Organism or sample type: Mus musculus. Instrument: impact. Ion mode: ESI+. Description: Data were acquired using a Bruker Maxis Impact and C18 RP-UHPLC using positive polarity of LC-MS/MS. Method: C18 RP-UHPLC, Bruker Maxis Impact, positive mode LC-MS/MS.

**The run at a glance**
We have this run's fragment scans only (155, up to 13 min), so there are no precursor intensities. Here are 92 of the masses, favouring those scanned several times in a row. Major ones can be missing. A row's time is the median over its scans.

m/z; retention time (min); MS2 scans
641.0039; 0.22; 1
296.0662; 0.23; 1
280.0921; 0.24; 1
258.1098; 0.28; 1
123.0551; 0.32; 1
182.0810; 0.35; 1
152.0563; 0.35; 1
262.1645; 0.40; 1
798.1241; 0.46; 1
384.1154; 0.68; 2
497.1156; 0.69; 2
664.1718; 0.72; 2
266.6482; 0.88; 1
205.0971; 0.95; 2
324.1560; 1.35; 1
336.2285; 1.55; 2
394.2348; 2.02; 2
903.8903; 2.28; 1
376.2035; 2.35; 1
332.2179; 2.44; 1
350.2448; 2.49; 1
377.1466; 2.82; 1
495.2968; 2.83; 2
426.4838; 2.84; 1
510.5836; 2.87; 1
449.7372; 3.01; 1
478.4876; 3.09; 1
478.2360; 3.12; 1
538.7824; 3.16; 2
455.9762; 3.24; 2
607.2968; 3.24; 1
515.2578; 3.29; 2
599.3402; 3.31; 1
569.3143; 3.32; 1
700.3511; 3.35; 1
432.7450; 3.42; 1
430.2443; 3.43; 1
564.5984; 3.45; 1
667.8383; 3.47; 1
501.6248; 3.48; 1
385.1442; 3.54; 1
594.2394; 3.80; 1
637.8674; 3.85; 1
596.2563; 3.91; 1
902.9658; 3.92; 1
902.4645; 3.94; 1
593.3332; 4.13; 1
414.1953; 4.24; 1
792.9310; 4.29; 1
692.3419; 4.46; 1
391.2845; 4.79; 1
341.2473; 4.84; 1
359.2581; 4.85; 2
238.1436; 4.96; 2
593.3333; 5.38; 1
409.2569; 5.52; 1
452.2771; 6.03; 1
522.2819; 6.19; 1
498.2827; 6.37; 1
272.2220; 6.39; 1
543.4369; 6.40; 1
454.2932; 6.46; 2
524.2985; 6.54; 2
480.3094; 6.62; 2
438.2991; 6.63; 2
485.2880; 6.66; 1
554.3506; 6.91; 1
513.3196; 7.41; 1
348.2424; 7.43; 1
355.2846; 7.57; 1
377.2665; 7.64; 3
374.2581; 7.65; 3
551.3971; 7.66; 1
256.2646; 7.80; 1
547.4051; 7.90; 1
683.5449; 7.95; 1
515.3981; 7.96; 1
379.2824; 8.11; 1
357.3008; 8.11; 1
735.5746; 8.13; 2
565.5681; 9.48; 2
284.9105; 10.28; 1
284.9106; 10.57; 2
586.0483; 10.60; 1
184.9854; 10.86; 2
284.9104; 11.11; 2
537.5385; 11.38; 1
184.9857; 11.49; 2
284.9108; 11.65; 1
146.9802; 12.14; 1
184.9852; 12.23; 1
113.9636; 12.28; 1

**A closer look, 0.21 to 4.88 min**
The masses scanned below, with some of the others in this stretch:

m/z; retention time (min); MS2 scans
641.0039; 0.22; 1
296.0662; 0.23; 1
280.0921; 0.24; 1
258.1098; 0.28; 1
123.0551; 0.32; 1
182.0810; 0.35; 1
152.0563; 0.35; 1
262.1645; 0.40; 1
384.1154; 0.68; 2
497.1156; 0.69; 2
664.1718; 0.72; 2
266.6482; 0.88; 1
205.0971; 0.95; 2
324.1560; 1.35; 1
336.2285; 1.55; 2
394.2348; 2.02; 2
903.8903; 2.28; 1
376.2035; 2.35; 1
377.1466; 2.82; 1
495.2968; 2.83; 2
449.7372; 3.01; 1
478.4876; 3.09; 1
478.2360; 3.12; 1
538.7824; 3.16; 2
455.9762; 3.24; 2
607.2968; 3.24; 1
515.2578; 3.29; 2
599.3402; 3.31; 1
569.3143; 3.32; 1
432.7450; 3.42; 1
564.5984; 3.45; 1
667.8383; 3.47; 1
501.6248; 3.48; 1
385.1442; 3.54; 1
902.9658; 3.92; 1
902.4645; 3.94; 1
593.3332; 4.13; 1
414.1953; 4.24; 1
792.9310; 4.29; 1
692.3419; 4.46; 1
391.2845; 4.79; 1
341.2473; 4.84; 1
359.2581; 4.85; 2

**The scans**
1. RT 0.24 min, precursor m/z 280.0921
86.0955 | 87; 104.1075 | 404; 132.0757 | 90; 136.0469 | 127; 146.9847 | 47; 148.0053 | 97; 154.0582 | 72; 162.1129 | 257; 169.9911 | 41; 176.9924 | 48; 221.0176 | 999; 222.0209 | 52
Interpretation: Glycero-3-phosphocholine, C[N+](C)(C)CCOP(=O)([O-])OCC(O)CO; C8H20NO6P, [M+Na]+. No standard was run. (p = 0.93). Class: Glycerophospholipids.
Ranked candidates for C8H20NO6P [M+Na]+: 0.93 Glycero-3-phosphocholine, C[N+](C)(C)CCOP(=O)([O-])OCC(O)CO | 0.07 other
Peaks: 86.0955: C5H12N+ | 104.1075: C5H14NO+ choline | 146.9847: C4H4O4P+ | 162.1129: C7H16NO3+ | 176.9924: C3H7NaO5P+ | 221.0176: C5H11NaO6P+

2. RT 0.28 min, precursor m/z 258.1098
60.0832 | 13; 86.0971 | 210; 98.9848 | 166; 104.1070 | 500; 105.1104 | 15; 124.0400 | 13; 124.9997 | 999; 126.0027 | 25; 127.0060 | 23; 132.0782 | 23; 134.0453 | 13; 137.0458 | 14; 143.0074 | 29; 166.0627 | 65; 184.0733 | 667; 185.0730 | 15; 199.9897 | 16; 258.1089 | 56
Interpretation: Elutes with scan 1, and the two masses fit one molecule, C8H20NO6P, as [M+Na]+ there and [M+H]+ here. Level 2: Glycero-3-phosphocholine | C8H20NO6P | [M+H]+ | C[N+](C)(C)CCOP(=O)([O-])OCC(O)CO.
Peaks: 86.0971: C5H12N+ | 98.9848: H4O4P+ | 104.1070: C5H14NO+ choline | 124.9997: C2H6O4P+ | 166.0627: C5H13NO3P+ | 184.0733: C5H15NO4P+ phosphocholine head group | 258.1089: C8H21NO6P+ precursor

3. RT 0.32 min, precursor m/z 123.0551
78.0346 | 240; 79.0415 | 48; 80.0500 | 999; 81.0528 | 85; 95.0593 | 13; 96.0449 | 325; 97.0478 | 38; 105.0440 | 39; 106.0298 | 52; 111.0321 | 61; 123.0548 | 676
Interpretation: Nicotinamide, NC(=O)c1cccnc1; C6H6N2O, [M+H]+. No standard was run. (p = 0.91). Class: Pyridines and derivatives.
Ranked candidates for C6H6N2O [M+H]+: 0.91 Nicotinamide, NC(=O)c1cccnc1 | 0.09 other
Peaks: 78.0346: C5H4N+ | 80.0500: C5H6N+ | 96.0449: C5H6NO+ | 123.0548: C6H7N2O+ precursor

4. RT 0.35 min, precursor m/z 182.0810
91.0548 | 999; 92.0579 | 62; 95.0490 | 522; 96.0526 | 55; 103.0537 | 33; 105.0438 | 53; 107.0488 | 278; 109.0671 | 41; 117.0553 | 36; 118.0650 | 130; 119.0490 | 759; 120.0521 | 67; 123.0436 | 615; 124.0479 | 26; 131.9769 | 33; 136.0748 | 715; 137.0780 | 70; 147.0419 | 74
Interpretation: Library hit: Tyrosine; C9H11NO3; [M+H]+; NC(Cc1ccc(O)cc1)C(=O)O. Compound class: Carboxylic acids and derivatives.
Peaks: 91.0548: C7H7+ benzyl/tropylium | 95.0490: C6H7O+ | 103.0537: C8H7+ | 107.0488: C7H7O+ hydroxybenzyl | 117.0553: C5H9O3+ | 118.0650: C8H8N+ | 119.0490: C8H7O+ | 123.0436: C7H7O2+ | 136.0748: C8H10NO+ tyrosine immonium

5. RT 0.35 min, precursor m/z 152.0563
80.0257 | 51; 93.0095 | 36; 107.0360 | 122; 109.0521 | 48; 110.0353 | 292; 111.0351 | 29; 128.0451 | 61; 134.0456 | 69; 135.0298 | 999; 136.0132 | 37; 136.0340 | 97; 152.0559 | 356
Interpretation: Putatively guanine (C5H5N5O, [M+H]+): Nc1nc(O)c2[nH]cnc2n1 Ambiguous: Isoguanine (Nc1[nH]c(=O)nc2nc[nH]c12) fits too.
Peaks: 110.0353: C4H4N3O+ | 134.0456: C5H4N5+ | 135.0298: C5H3N4O+ | 152.0559: C5H6N5O+ precursor

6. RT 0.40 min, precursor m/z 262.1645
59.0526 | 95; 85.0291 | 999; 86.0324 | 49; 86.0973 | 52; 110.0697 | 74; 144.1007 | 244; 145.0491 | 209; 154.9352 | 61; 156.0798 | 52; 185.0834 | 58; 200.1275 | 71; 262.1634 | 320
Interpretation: acylcarnitine; CAR 5:0;O; C12H23NO5; [M+H]+.
Peaks: 85.0291: C4H5O2+ | 86.0973: C5H12N+ | 145.0491: C6H9O4+ | 200.1275: C10H18NO3+ | 262.1634: C12H24NO5+ precursor

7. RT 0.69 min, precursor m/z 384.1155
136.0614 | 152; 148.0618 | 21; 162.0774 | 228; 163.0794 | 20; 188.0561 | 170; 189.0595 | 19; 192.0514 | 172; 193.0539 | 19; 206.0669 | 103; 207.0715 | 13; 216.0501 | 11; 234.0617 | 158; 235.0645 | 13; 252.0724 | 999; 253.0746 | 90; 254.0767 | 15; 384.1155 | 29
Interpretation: [M+H]+ of S-N6-succinyladenosine (C14H17N5O8); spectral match. n1cn(C2OC(CO)C(O)C2O)c2ncnc(NC(CC(=O)O)C(=O)O)c12. Class: Nucleosides, nucleotides, and analogues / Purine nucleosides.
Peaks: 148.0618: C6H6N5+ | 162.0774: C7H8N5+ | 192.0514: C7H6N5O2+ | 206.0669: C8H8N5O2+ | 216.0501: C8H10NO6+ | 252.0724: C9H10N5O4+ | 384.1155: C14H18N5O8+ precursor

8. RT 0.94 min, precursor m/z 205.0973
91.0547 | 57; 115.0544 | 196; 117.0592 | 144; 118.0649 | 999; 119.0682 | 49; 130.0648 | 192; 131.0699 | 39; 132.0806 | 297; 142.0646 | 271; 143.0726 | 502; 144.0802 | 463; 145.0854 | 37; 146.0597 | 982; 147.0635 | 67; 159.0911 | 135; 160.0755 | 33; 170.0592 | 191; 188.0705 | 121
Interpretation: Level 2: Tryptophan | C11H12N2O2 | [M+H]+ | NC(Cc1c[nH]c2ccccc12)C(=O)O. (Organoheterocyclic compounds > Indoles and derivatives).
Peaks: 91.0547: C7H7+ | 115.0544: C9H7+ | 118.0649: C8H8N+ | 130.0648: C9H8N+ indolylmethyl (quinolinium) | 132.0806: C9H10N+ | 142.0646: C10H8N+ | 143.0726: C10H9N+• | 144.0802: C10H10N+ | 146.0597: C9H8NO+ | 159.0911: C10H11N2+ tryptophan immonium | 170.0592: C11H8NO+ | 188.0705: C11H10NO2+

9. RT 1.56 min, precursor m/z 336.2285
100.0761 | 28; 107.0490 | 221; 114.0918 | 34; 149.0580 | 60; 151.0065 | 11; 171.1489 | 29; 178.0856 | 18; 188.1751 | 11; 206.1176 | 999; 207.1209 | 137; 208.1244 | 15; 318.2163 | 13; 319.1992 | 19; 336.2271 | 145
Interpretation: Likely formula C18H29N3O3 ([M+H]+, ion C18H30N3O3+). (p = 0.99). Class: Phenols.
Ranked candidates for C18H29N3O3 [M+H]+: 0.22 CC(=O)NCCCCNCCCNC(=O)CCc1ccc(O)cc1 (in silico) | 0.78 other
Peaks: 107.0490: C7H7O+ | 206.1176: C12H16NO2+ | 336.2271: C18H30N3O3+ precursor

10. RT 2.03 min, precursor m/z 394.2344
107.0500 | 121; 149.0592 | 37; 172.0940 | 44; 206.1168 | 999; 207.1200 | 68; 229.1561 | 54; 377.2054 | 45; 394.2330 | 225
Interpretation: Likely formula C20H31N3O5 ([M+H]+, ion C20H32N3O5+). (p = 0.96).
Ranked candidates for C20H31N3O5 [M+H]+: 0.23 O=C(O)CCC(=O)NCCCCNCCCNC(=O)CCc1ccc(O)cc1 (in silico) | 0.77 other
Peaks: 107.0500: C7H7O+ | 206.1168: C12H16NO2+ | 377.2054: C20H29N2O5+ | 394.2330: C20H32N3O5+ precursor

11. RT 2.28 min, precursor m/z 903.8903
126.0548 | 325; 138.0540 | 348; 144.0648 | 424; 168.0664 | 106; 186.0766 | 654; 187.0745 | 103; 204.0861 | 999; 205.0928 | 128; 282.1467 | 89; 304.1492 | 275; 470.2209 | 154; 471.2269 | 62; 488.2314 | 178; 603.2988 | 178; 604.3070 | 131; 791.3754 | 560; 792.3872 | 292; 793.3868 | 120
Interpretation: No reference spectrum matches. No formula scored well. Low-mass fragments fit 144.0648 C6H10NO3+, 126.0548 C6H8NO2+.

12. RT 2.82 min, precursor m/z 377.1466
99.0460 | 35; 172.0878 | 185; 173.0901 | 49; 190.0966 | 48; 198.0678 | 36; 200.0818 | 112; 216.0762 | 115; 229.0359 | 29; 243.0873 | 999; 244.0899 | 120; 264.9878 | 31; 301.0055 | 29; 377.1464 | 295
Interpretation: Tentative: Riboflavin (C17H20N4O6, [M+H]+), Cc1cc2nc3c(=O)[nH]c(=O)nc-3n(CC(O)C(O)C(O)CO)c2cc1C, or a close isomer. Compound class: Organoheterocyclic compounds / Pteridines and derivatives.
Peaks: 172.0878: C10H10N3+ | 190.0966: C10H12N3O+ | 200.0818: C11H10N3O+ | 216.0762: C11H10N3O2+ | 377.1464: C17H21N4O6+ precursor

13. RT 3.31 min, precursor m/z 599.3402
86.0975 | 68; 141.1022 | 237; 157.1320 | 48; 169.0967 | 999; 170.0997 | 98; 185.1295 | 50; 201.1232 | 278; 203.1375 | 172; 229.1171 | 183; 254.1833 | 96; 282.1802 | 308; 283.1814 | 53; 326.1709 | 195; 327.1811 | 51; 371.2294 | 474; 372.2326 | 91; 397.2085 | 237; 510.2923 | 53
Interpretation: Likely formula C27H46N6O9 ([M+H]+, ion C27H47N6O9+). (p = 0.99).
Peaks: 141.1022: C7H13N2O+ | 169.0967: C8H13N2O2+ | 201.1232: C9H17N2O3+ | 229.1171: C8H15N5O3+• | 254.1833: C8H24N5O4+ | 282.1802: C14H24N3O3+ | 326.1709: C15H24N3O5+ | 371.2294: C17H31N4O5+ | 397.2085: C18H29N4O6+ | 510.2923: C24H40N5O7+

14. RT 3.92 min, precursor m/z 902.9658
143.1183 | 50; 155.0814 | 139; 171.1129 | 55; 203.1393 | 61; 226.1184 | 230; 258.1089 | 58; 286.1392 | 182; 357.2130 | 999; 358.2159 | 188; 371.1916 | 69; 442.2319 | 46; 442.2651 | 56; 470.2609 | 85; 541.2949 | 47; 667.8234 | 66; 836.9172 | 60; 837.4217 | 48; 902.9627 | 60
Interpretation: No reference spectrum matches. No formula scored well. Low-mass fragments fit 171.1129 C8H15N2O2+, 155.0814 C7H11N2O2+.

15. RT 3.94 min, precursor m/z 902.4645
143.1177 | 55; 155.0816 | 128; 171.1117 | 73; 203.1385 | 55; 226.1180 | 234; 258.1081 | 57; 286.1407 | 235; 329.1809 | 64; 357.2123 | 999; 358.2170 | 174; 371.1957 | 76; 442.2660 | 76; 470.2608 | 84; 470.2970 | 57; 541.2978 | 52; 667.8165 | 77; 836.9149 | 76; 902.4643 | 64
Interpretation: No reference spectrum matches. No formula scored well. Low-mass fragments fit 155.0816 C7H11N2O2+, 143.1177 C7H15N2O+.

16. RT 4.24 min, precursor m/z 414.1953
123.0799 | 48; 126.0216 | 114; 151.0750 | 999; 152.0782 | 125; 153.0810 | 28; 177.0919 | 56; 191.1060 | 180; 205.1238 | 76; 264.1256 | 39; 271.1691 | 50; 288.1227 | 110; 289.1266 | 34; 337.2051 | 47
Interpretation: Likely formula C20H31NO6S ([M+H]+, ion C20H32NO6S+). (p = 0.96). Class: Benzopyrans.
Ranked candidates for C20H31NO6S [M+H]+: 0.23 Cc1c(O)cc2c(c1C)OC(C)(CCCC(C)C(=O)NCCS(=O)(=O)O)CC2 (in silico) | 0.77 other
Peaks: 123.0799: C8H11O+ | 126.0216: C2H8NO3S+ | 151.0750: C9H11O2+ | 191.1060: C12H15O2+ | 271.1691: C18H23O2+

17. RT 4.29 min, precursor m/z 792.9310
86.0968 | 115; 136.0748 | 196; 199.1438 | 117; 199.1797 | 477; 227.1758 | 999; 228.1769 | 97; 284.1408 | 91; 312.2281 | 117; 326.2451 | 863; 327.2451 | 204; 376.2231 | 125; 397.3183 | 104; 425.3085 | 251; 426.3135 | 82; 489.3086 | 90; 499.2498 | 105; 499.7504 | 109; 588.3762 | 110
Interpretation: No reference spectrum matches. No formula scored well. Low-mass fragments fit 86.0968 C5H12N+.

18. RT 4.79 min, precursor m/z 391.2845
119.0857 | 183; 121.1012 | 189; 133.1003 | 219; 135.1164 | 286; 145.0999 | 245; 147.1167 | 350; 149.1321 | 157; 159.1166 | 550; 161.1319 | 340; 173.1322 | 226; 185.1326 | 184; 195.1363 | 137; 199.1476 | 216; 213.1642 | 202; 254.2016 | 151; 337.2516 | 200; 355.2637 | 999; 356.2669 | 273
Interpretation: Likely formula C24H38O4 ([M+H]+, ion C24H39O4+). (p = 0.81). Class: Steroids and steroid derivatives.
Ranked candidates: 0.16 CC(CCC(=O)O)C1CCC2C3CC(=O)C4CC(O)CCC4(C)C3CCC12C as [M+H]+ | 0.06 3beta,7beta-Dihydroxychol-5-en-24-oic Acid, CC(CCC(=O)O)C1CCC2C3C(O)C=C4CC(O)CCC4(C)C3CCC12C as [M+H]+ | 0.04 Muricholic acid, CC(CCC(=O)O)C1CCC2C3C(O)C(O)C4CC(O)CCC4(C)C3CCC12C as [M+H-H2O]+ | 0.04 12alpha-hydroxy-3-oxo-5beta-cholan-24-oate, CC(CCC(=O)O)C1CCC2C3CCC4CC(=O)CCC4(C)C3CC(O)C12C as [M+H]+ | 0.70 other
Peaks: 119.0857: C9H11+ | 121.1012: C9H13+ | 133.1003: C10H13+ | 135.1164: C10H15+ | 147.1167: C11H15+ | 149.1321: C11H17+ | 159.1166: C12H15+ | 161.1319: C12H17+ | 173.1322: C13H17+ | 185.1326: C14H17+ | 199.1476: C15H19+ | 213.1642: C16H21+ | 254.2016: C19H26+• | 337.2516: C24H33O+ | 355.2637: C24H35O2+

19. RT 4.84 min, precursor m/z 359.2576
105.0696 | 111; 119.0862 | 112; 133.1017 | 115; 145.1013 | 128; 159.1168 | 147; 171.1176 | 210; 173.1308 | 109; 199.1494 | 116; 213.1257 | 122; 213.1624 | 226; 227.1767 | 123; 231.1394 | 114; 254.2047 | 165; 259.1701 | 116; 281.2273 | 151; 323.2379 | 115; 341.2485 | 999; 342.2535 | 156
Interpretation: Level 2: C23H38O5 | [M+H-2H2O]+ | CC(CC(=O)O)C1CCC2C3C(O)CC4CC(O)CCC4(C)C3CC(O)C12C.
Peaks: 105.0696: C8H9+ | 119.0862: C9H11+ | 133.1017: C10H13+ | 145.1013: C11H13+ | 159.1168: C12H15+ | 171.1176: C13H15+ | 259.1701: C17H23O2+ | 281.2273: C21H29+ | 323.2379: C23H31O+ | 341.2485: C23H33O2+

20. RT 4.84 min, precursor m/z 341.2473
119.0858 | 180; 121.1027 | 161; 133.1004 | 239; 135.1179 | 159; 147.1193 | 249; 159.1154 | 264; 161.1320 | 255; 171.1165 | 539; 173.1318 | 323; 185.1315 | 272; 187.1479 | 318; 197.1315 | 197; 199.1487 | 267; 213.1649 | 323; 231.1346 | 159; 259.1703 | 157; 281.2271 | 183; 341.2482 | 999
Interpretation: Composition C23H33O2+; not identified further. (p = 0.99).
Ranked candidates for C23H36O4 [M+H-2H2O]+: 0.13 Nor-3k, 7a-COOH, CC(CC(=O)O)C1CCC2C3C(O)CC4CC(=O)CCC4(C)C3CCC12C | 0.07 CC(CC(=O)O)C1CCC2C3C=CC4CC(O)CCC4(C)C3CC(O)C12C | 0.80 other
Peaks: 119.0858: C9H11+ | 133.1004: C10H13+ | 161.1320: C12H17+ | 171.1165: C13H15+ | 173.1318: C13H17+ | 185.1315: C14H17+ | 187.1479: C14H19+ | 197.1315: C15H17+ | 199.1487: C15H19+ | 259.1703: C17H23O2+ | 281.2271: C21H29+ | 341.2482: C23H33O2+ precursor

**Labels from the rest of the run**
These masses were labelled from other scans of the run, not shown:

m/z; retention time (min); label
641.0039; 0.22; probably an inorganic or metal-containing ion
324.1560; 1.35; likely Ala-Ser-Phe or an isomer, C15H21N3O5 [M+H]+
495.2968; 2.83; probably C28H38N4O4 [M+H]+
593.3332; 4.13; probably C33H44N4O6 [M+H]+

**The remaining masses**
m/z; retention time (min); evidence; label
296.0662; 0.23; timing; probably [M+K]+ of the molecule that gives 258.1098 (putatively Glycero-3-phosphocholine)
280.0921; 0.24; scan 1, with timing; probably [M+Na]+ of the molecule that gives 258.1098 (putatively Glycero-3-phosphocholine)
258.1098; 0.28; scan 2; putatively Glycero-3-phosphocholine, C8H20NO6P [M+H]+
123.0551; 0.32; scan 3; Nicotinamide, C6H6N2O [M+H]+
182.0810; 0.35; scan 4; putatively Tyrosine, C9H11NO3 [M+H]+
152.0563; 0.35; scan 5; putatively guanine or an isomer, C5H5N5O [M+H]+
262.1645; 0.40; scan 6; CAR 5:0;O, C12H23NO5 [M+H]+
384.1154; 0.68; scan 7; putatively S-N6-succinyladenosine, C14H17N5O8 [M+H]+
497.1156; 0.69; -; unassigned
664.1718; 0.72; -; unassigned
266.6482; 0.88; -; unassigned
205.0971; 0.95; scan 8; putatively Tryptophan, C11H12N2O2 [M+H]+
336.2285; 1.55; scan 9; probably C18H29N3O3 [M+H]+
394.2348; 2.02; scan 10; probably C20H31N3O5 [M+H]+
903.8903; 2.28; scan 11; unassigned
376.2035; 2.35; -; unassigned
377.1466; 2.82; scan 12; tentatively Riboflavin or an isomer, C17H20N4O6 [M+H]+
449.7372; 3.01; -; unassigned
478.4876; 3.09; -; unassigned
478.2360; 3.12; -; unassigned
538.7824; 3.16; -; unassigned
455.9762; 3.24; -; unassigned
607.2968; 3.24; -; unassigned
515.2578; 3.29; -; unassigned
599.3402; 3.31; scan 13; probably C27H46N6O9 [M+H]+
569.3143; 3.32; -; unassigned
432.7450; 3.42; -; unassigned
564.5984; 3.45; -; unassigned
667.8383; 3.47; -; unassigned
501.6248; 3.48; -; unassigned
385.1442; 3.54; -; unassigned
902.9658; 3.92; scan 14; unassigned
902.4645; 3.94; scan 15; unassigned
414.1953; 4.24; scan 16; probably C20H31NO6S [M+H]+
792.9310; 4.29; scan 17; unassigned
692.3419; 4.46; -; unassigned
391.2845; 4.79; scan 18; probably C24H38O4 [M+H]+
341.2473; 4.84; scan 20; C23H33O2+
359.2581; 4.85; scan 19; putatively CC(CC(=O)O)C1CCC2C3C(O)CC4CC(O)CCC4(C)C3CC(O)C12C, C23H38O5 [M+H-2H2O]+

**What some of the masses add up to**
- At 0.28 min, 3 masses probably come from one molecule, putatively Glycero-3-phosphocholine (C8H20NO6P): 258.1098 [M+H]+, 280.0921 [M+Na]+ and 296.0662 [M+K]+.